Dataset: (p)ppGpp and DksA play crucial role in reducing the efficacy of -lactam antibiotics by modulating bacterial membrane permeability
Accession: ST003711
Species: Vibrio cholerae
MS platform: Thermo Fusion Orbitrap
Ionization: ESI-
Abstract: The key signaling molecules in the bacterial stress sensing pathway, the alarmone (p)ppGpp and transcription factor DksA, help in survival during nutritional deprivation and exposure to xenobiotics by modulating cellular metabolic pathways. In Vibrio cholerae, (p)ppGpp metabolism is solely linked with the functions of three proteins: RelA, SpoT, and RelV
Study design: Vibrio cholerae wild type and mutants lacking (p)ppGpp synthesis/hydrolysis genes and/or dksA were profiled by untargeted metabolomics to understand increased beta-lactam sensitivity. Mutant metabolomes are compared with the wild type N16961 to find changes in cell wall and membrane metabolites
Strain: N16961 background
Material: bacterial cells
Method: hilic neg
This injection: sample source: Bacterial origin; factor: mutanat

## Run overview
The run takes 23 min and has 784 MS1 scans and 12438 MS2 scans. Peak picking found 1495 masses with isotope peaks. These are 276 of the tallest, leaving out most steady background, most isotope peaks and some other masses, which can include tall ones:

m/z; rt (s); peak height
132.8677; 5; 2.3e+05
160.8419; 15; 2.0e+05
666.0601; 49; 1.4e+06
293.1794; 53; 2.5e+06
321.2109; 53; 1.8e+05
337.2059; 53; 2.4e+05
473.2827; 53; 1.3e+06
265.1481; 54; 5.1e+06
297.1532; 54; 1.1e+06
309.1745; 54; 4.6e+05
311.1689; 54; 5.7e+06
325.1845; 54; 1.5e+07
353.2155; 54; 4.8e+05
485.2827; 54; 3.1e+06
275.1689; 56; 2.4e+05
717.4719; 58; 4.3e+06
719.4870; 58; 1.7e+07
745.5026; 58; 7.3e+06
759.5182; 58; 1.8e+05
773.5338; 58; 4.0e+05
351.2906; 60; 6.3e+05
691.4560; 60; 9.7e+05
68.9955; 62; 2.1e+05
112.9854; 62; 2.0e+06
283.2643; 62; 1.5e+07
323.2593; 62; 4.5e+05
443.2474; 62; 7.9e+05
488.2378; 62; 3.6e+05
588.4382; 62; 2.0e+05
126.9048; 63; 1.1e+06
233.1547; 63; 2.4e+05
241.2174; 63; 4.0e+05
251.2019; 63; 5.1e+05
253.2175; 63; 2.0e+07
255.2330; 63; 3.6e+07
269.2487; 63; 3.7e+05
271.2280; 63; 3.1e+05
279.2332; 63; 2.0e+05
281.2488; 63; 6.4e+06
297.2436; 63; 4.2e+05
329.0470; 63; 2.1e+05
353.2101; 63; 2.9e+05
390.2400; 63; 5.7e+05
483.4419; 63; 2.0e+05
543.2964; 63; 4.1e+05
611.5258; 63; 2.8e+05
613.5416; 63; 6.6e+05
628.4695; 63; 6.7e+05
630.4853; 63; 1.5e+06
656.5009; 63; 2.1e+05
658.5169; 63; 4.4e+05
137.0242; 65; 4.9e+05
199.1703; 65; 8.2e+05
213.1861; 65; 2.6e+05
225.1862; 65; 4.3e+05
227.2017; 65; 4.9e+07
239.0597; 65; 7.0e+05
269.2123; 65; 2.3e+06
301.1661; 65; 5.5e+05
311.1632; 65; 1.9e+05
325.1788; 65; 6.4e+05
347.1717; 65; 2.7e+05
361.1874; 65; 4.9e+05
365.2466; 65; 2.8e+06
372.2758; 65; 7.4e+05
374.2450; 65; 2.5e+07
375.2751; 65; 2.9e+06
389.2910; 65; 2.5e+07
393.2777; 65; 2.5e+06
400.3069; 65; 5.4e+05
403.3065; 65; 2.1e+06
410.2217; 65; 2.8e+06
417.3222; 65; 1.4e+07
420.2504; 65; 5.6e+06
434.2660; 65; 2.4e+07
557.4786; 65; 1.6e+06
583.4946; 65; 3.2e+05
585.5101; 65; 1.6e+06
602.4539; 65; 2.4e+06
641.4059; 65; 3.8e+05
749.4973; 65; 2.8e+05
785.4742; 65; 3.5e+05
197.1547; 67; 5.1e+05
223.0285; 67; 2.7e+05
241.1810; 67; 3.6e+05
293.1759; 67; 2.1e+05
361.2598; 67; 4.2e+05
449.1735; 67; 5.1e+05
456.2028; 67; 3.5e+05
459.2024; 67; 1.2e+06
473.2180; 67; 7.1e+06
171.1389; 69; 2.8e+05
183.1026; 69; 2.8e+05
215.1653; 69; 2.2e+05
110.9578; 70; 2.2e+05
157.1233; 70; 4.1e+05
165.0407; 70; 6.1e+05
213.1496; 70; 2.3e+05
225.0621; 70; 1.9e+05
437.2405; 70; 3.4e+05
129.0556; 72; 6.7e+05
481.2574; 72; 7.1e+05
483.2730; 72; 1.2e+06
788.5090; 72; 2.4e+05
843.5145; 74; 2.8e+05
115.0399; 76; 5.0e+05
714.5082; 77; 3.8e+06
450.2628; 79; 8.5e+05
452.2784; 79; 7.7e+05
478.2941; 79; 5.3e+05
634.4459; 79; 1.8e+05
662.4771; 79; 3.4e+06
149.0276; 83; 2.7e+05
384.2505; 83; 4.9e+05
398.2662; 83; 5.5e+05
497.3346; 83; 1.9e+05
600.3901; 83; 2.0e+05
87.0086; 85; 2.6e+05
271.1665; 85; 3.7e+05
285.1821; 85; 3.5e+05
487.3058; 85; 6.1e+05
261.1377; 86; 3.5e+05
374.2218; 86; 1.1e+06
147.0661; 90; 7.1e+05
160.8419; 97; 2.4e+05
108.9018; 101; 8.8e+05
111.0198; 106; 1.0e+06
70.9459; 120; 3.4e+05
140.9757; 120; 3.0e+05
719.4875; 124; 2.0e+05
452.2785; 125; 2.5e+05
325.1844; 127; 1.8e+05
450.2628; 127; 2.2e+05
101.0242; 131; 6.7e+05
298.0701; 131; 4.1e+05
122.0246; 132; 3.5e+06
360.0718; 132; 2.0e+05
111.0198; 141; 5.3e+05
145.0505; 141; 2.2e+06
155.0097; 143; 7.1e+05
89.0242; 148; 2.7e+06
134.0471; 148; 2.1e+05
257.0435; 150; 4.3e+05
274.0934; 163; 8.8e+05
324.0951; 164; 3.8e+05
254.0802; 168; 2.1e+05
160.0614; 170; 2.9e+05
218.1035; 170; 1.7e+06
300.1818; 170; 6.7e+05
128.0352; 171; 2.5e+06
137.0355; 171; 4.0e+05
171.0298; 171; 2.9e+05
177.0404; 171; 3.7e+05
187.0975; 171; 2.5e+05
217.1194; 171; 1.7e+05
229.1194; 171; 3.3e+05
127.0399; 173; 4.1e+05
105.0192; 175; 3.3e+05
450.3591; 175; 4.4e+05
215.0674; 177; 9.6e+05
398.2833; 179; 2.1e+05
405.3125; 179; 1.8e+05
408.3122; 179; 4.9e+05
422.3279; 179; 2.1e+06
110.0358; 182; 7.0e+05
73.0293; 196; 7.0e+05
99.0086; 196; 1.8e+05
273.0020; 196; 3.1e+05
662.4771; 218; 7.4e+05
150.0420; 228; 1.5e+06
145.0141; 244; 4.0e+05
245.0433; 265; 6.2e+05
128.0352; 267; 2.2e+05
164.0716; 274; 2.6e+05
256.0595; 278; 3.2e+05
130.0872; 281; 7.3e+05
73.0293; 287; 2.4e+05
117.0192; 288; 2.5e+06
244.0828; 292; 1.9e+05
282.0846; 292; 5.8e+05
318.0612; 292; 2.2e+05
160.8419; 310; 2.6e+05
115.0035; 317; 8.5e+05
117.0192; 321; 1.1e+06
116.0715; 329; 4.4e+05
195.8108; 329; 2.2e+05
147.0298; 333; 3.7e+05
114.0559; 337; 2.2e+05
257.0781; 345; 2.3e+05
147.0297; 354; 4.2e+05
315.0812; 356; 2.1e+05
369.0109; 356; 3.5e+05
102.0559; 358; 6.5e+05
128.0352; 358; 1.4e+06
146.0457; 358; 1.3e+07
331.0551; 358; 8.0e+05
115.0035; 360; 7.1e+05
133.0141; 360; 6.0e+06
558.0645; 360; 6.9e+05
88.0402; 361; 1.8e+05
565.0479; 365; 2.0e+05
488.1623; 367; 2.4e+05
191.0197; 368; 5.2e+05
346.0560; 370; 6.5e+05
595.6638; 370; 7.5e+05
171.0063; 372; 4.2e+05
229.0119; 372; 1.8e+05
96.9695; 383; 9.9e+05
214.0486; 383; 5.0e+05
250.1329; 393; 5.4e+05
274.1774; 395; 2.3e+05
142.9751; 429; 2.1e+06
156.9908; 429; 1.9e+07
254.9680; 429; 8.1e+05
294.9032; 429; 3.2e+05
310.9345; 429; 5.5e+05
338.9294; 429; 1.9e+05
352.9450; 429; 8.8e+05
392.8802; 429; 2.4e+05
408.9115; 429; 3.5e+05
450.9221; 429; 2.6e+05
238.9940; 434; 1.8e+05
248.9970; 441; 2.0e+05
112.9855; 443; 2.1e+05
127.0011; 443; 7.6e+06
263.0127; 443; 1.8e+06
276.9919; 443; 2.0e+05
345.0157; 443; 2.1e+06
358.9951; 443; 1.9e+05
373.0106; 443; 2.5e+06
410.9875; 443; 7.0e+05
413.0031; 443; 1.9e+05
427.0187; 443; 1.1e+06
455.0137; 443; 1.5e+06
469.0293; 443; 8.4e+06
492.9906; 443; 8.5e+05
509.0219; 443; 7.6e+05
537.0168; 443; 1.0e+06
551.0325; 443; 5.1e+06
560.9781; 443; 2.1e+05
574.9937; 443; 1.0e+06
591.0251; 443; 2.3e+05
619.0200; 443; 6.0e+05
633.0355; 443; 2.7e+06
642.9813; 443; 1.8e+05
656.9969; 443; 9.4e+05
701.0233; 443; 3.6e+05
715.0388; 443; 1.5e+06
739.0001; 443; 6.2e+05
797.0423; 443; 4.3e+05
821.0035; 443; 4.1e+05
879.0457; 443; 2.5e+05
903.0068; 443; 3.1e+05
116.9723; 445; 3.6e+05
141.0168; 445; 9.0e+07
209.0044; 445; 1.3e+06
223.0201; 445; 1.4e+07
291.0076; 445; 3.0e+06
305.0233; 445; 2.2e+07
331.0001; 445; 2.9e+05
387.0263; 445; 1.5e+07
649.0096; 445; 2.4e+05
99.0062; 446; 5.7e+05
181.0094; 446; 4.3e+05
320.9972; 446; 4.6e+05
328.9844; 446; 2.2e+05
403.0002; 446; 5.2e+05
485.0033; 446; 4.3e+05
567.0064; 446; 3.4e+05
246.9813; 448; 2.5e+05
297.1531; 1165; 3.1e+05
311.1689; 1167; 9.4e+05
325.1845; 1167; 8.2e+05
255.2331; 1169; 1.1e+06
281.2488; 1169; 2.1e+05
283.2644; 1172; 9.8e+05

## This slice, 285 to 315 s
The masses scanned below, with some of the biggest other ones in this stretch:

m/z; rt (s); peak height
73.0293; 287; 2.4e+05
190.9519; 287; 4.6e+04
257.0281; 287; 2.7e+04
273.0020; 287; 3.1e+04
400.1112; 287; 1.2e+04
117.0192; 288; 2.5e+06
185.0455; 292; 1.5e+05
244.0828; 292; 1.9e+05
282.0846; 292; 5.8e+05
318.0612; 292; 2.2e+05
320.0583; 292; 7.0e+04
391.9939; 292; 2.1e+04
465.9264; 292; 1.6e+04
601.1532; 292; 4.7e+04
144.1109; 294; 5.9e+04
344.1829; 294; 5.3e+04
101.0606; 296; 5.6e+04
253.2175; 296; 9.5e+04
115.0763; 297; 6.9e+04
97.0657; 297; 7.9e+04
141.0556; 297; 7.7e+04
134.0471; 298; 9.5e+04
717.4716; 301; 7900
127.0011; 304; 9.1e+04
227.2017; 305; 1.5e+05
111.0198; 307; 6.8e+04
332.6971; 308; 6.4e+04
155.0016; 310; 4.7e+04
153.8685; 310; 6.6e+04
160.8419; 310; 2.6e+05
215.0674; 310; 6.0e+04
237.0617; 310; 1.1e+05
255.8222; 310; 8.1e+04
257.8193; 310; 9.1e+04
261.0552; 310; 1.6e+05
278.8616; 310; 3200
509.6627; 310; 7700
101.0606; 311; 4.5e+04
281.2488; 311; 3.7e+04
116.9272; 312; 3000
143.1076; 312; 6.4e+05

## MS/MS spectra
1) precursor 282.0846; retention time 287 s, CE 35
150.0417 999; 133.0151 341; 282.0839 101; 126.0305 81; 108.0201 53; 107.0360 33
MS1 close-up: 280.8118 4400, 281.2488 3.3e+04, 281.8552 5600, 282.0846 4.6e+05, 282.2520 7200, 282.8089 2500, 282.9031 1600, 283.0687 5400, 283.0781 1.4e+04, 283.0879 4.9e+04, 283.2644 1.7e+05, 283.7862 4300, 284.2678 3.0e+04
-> C10H13N5O5, seen as [M-H]-. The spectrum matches Guanosine, Nc1nc(=O)c2ncn(C3OC(CO)C(O)C3O)c2[nH]1 (MSI level 2).

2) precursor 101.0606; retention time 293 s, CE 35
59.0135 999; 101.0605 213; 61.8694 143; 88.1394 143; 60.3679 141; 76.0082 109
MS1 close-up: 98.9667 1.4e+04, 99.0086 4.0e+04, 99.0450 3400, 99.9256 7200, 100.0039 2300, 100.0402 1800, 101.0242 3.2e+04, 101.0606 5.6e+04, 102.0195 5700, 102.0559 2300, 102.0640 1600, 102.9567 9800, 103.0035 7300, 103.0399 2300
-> C5H9O2-; most likely C5H10O2 as [M-H]-. No structure assigned. A better scan would help confirm this.
Possible structures for C5H10O2 [M-H]- (probability): Propyl acetate, CCCOC(C)=O (0.14); Isopropyl acetate, CC(=O)OC(C)C (0.07); Methyl butyrate, CCCC(=O)OC (0.04); Tetrahydrofurfuryl alcohol, OCC1CCCO1 (0.04); other (0.71)

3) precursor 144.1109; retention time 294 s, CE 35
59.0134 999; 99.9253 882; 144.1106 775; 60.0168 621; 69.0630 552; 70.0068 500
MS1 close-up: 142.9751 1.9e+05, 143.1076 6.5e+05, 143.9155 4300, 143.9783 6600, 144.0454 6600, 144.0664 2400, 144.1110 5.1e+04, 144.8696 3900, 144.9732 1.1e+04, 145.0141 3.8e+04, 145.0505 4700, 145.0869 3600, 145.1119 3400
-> The ion is C8H15O2-. What was isolated is the M+1 isotope of that ion.

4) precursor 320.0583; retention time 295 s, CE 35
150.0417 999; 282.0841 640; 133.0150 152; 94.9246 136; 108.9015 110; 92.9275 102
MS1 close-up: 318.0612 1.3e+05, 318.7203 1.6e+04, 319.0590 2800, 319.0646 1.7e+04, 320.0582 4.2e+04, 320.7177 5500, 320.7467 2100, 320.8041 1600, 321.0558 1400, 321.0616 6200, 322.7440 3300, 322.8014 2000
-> Tentatively Guanosine, Nc1nc2c(ncn2C2OC(CO)C(O)C2O)c(=O)[nH]1 or a related isomer (C10H13N5O5, [M+Cl]-). What was isolated is the M+2 isotope of that ion.

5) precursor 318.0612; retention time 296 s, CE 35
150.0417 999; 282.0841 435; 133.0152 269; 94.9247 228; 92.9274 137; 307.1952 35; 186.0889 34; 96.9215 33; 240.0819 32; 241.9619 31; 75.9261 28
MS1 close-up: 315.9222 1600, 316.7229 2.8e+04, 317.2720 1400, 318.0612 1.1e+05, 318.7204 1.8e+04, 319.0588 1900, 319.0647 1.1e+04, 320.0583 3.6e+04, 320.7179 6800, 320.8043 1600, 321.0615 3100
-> Elutes with scan 1, and together they fit one molecule, C10H13N5O5, as [M-H]- there and [M+Cl]- here. Assigned ions: 282.0841 C10H12N5O5-, 150.0417 C5H4N5O-. Likely Guanosine, Nc1nc2c(ncn2C2OC(CO)C(O)C2O)c(=O)[nH]1 (C10H13N5O5, [M+Cl]-).
Possible structures for C10H13N5O5 [M+Cl]- (probability): Guanosine, Nc1nc2c(ncn2C2OC(CO)C(O)C2O)c(=O)[nH]1 (0.85); other (0.15)

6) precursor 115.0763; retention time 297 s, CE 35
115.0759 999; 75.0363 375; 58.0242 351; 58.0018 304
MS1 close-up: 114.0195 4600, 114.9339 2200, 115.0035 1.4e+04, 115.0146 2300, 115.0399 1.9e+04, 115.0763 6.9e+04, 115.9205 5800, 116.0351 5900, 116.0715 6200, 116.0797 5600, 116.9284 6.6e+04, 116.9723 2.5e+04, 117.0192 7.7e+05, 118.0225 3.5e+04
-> The ion is C6H11O2-. A better scan would help confirm this. Much of the strong signal is not assigned to this ion.

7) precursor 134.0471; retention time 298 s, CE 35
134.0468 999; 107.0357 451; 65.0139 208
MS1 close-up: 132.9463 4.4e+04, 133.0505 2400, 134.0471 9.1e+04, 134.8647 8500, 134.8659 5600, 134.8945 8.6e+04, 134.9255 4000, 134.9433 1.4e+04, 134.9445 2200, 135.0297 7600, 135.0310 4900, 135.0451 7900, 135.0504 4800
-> C5H4N5-; most likely C5H5N5 as [M-H]-. No structure assigned.
Possible structures for C5H5N5 [M-H]- (probability): Adenine, Nc1nc[nH]c2ncnc1-2 (0.17); 1H-Pyrazolo[3,4-d]pyrimidin-4-amine, Nc1ncnc2[nH]ncc12 (0.04); 3H-imidazo[4,5-b]pyrazin-5-amine, Nc1cnc2nc[nH]c2n1 (0.03); other (0.76)

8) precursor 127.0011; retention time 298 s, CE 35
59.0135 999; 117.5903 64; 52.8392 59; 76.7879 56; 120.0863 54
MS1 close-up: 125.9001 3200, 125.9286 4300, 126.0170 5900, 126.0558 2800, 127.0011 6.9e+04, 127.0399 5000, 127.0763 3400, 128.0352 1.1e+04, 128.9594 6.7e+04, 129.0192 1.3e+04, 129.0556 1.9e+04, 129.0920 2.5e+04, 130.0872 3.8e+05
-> Ion formula probably C3H4NaO4-. Another ion of the same compound would help confirm this.

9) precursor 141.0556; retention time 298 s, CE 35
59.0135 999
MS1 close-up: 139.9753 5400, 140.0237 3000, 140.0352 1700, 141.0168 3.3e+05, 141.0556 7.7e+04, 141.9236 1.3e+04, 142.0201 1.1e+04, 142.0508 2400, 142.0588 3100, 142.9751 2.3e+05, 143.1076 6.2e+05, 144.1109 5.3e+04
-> C7H9O3-; most likely C7H10O3 as [M-H]-. No structure assigned. A better scan would help confirm this. The spectrum may be mixed.

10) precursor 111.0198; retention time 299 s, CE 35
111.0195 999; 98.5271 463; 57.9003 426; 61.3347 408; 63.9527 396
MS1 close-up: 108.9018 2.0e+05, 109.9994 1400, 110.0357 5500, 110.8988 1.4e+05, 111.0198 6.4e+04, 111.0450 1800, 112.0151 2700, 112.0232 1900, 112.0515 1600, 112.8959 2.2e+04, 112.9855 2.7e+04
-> Ion formula probably C4H3N2O2-. A better scan would help confirm this. Much of the strong signal is not assigned to this ion. The spectrum may be mixed.

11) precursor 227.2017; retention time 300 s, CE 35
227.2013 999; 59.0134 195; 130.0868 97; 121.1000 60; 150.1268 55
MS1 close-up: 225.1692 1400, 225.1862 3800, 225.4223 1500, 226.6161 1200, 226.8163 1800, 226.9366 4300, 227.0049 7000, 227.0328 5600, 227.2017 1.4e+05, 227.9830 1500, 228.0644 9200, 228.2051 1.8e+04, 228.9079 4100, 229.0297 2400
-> C14H27O2-; most likely C14H28O2 as [M-H]-. No structure assigned.

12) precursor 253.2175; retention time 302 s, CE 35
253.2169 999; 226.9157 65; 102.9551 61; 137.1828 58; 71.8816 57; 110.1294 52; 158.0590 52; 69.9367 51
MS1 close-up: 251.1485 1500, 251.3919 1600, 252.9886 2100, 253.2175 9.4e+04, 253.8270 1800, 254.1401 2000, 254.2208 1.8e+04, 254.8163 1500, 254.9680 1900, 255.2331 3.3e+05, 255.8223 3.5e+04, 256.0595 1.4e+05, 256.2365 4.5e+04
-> Ion formula probably C16H29O2-.

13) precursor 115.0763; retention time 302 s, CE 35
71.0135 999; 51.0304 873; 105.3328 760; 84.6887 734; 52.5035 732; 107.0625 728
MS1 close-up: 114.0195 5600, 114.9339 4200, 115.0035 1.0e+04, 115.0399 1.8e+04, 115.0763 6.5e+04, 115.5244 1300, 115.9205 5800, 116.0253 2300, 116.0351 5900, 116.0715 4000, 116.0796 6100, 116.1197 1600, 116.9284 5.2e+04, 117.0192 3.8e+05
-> Ion formula probably C6H11O2-. A better scan would help confirm this. Much of the strong signal is not assigned to this ion.

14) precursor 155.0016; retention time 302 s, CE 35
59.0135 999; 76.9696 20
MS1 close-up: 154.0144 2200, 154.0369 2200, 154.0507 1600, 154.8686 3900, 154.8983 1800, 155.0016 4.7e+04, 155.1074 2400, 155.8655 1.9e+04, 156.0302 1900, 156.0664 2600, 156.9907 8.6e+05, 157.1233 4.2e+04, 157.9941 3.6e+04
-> Ion formula probably C3H7O5S-. The call may need more than this one scan.
Possible structures for C3H8O5S [M-H]- (probability): LLQ, O=S(=O)(O)CC(O)CO (0.45); 2,2-dihydroxypropane-1-sulfonic acid, CC(O)(O)CS(=O)(=O)O (0.03); other (0.52)

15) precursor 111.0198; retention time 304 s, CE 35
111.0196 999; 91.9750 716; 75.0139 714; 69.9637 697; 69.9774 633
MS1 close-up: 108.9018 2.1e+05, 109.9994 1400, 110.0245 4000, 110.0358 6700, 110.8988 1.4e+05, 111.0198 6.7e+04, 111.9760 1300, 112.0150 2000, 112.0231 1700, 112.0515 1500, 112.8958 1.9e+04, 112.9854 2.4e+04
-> Reads as inorganic or metal-containing ion. The spectrum may be mixed.

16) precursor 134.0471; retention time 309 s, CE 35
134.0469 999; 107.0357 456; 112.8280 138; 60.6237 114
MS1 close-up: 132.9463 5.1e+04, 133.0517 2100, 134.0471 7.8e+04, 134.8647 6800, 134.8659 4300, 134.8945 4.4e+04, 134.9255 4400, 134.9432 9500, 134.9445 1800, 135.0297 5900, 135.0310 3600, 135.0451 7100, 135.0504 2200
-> Likely Adenine, Nc1nc[nH]c2ncnc1-2 (C5H5N5, [M-H]-). A better scan would help confirm this.
Possible structures for C5H5N5 [M-H]- (probability): Adenine, Nc1nc[nH]c2ncnc1-2 (0.74); 3H-imidazo[4,5-b]pyrazin-5-amine, Nc1cnc2nc[nH]c2n1 (0.03); 2-Aminopurine, Nc1ncc2[nH]cnc2n1 (0.03); other (0.20)

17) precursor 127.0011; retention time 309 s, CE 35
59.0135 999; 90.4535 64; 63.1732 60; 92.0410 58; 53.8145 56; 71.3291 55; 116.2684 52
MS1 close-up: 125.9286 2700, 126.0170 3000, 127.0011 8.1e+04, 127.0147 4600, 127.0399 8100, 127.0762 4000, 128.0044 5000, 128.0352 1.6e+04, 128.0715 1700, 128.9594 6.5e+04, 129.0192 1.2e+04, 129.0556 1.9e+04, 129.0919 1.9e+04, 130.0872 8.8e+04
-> Ion formula probably C3H4NaO4-. Another ion of the same compound would help confirm this.

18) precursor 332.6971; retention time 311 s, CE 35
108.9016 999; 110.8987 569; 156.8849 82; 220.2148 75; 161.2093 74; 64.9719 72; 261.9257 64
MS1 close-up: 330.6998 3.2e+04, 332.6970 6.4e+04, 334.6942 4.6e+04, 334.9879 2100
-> Reads as inorganic or metal-containing ion.

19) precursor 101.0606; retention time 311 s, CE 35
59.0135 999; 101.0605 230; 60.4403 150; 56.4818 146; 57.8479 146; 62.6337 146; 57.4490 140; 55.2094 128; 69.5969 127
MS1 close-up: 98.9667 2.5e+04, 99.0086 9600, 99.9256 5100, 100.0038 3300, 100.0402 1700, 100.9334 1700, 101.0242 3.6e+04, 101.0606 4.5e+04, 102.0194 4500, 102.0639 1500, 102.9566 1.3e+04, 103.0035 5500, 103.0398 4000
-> The ion is C5H9O2-. A better scan would help confirm this.

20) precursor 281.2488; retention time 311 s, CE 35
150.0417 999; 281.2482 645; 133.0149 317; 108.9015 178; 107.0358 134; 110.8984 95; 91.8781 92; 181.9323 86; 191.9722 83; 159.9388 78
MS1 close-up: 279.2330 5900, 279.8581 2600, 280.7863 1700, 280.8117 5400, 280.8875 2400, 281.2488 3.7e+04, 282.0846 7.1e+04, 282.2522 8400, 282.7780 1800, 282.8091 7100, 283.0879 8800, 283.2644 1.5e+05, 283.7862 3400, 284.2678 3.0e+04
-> Ion formula probably C18H33O2-. Much of the strong signal is not assigned to this ion.

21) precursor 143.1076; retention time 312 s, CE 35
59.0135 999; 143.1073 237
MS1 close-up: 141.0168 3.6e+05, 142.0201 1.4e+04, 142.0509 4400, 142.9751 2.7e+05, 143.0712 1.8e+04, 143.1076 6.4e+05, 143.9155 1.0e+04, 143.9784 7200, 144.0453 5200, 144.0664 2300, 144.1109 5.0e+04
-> C8H15O2-; most likely C8H16O2 as [M-H]-. No structure assigned. A better scan would help confirm this.
Possible structures for C8H16O2 [M-H]- (probability): Hexyl acetate, CCCCCCOC(C)=O (0.22); other (0.78)

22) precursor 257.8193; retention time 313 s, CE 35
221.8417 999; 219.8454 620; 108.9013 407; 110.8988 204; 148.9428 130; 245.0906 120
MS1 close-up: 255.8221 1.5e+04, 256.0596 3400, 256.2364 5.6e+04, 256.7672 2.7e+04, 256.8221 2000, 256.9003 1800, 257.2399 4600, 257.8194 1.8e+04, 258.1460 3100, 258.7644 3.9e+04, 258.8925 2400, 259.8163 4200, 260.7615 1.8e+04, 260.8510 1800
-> Reads as inorganic or metal-containing ion.

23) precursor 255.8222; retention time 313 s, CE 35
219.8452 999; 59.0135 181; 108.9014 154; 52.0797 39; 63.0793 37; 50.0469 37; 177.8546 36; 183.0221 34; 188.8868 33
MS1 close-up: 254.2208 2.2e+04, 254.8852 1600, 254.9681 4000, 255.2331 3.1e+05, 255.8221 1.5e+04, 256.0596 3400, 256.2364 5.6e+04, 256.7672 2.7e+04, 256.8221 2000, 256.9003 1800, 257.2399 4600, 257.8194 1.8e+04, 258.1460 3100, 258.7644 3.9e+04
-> Reads as inorganic or metal-containing ion. A better scan would help confirm this. The spectrum may be mixed.

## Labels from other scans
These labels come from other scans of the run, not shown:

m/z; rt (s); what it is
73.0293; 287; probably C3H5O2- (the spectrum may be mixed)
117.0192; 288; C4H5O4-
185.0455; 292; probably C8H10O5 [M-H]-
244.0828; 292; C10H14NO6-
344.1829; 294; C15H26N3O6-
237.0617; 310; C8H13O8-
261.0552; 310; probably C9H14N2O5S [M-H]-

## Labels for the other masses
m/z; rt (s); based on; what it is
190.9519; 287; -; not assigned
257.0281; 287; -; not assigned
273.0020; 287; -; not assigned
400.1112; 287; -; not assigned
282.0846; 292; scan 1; putatively Guanosine, C10H13N5O5 [M-H]-
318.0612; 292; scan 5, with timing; probably [M+Cl]- of the molecule that gives 282.0846 (putatively Guanosine)
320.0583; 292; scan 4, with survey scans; probably an isotope peak of 318.0612
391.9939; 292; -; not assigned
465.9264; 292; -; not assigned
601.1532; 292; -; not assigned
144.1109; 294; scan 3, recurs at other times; perhaps an isotope peak of C8H15O2- (perhaps background, or a peak's tail)
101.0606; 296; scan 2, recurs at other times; probably C5H10O2 [M-H]- (perhaps background, or a peak's tail)
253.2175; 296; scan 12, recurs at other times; tentatively C16H29O2- (perhaps background, or a peak's tail)
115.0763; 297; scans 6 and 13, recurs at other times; probably C6H11O2- (the spectrum may be mixed) (perhaps background, or a peak's tail)
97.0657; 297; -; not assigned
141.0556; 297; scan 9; probably C7H10O3 [M-H]- (the spectrum may be mixed)
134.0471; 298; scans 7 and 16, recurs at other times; likely Adenine, C5H5N5 [M-H]- (perhaps background, or a peak's tail)
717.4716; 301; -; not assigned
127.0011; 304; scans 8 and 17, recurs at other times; tentatively C3H4NaO4- (perhaps background, or a peak's tail)
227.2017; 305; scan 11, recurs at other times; probably C14H28O2 [M-H]- (perhaps background, or a peak's tail)
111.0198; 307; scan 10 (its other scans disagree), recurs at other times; tentatively C4H3N2O2- (the spectrum may be mixed) (perhaps background, or a peak's tail)
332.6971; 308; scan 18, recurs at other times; probably an inorganic or metal-containing ion (perhaps background, or a peak's tail)
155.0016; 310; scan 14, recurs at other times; tentatively C3H7O5S- (perhaps background, or a peak's tail)
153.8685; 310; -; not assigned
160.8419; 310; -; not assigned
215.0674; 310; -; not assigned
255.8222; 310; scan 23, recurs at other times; probably an inorganic or metal-containing ion (perhaps background, or a peak's tail)
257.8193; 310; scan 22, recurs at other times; probably an inorganic or metal-containing ion (perhaps background, or a peak's tail)
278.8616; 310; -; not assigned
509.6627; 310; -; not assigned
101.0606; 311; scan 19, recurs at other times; probably C5H9O2- (perhaps background, or a peak's tail)
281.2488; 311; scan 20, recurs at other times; tentatively C18H33O2- (the spectrum may be mixed) (perhaps background, or a peak's tail)
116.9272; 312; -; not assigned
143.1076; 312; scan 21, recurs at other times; probably C8H16O2 [M-H]- (perhaps background, or a peak's tail)

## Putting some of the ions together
- At 292 s, 2 masses probably come from one molecule, putatively Guanosine (C10H13N5O5): 282.0846 [M-H]- and 318.0612 [M+Cl]-.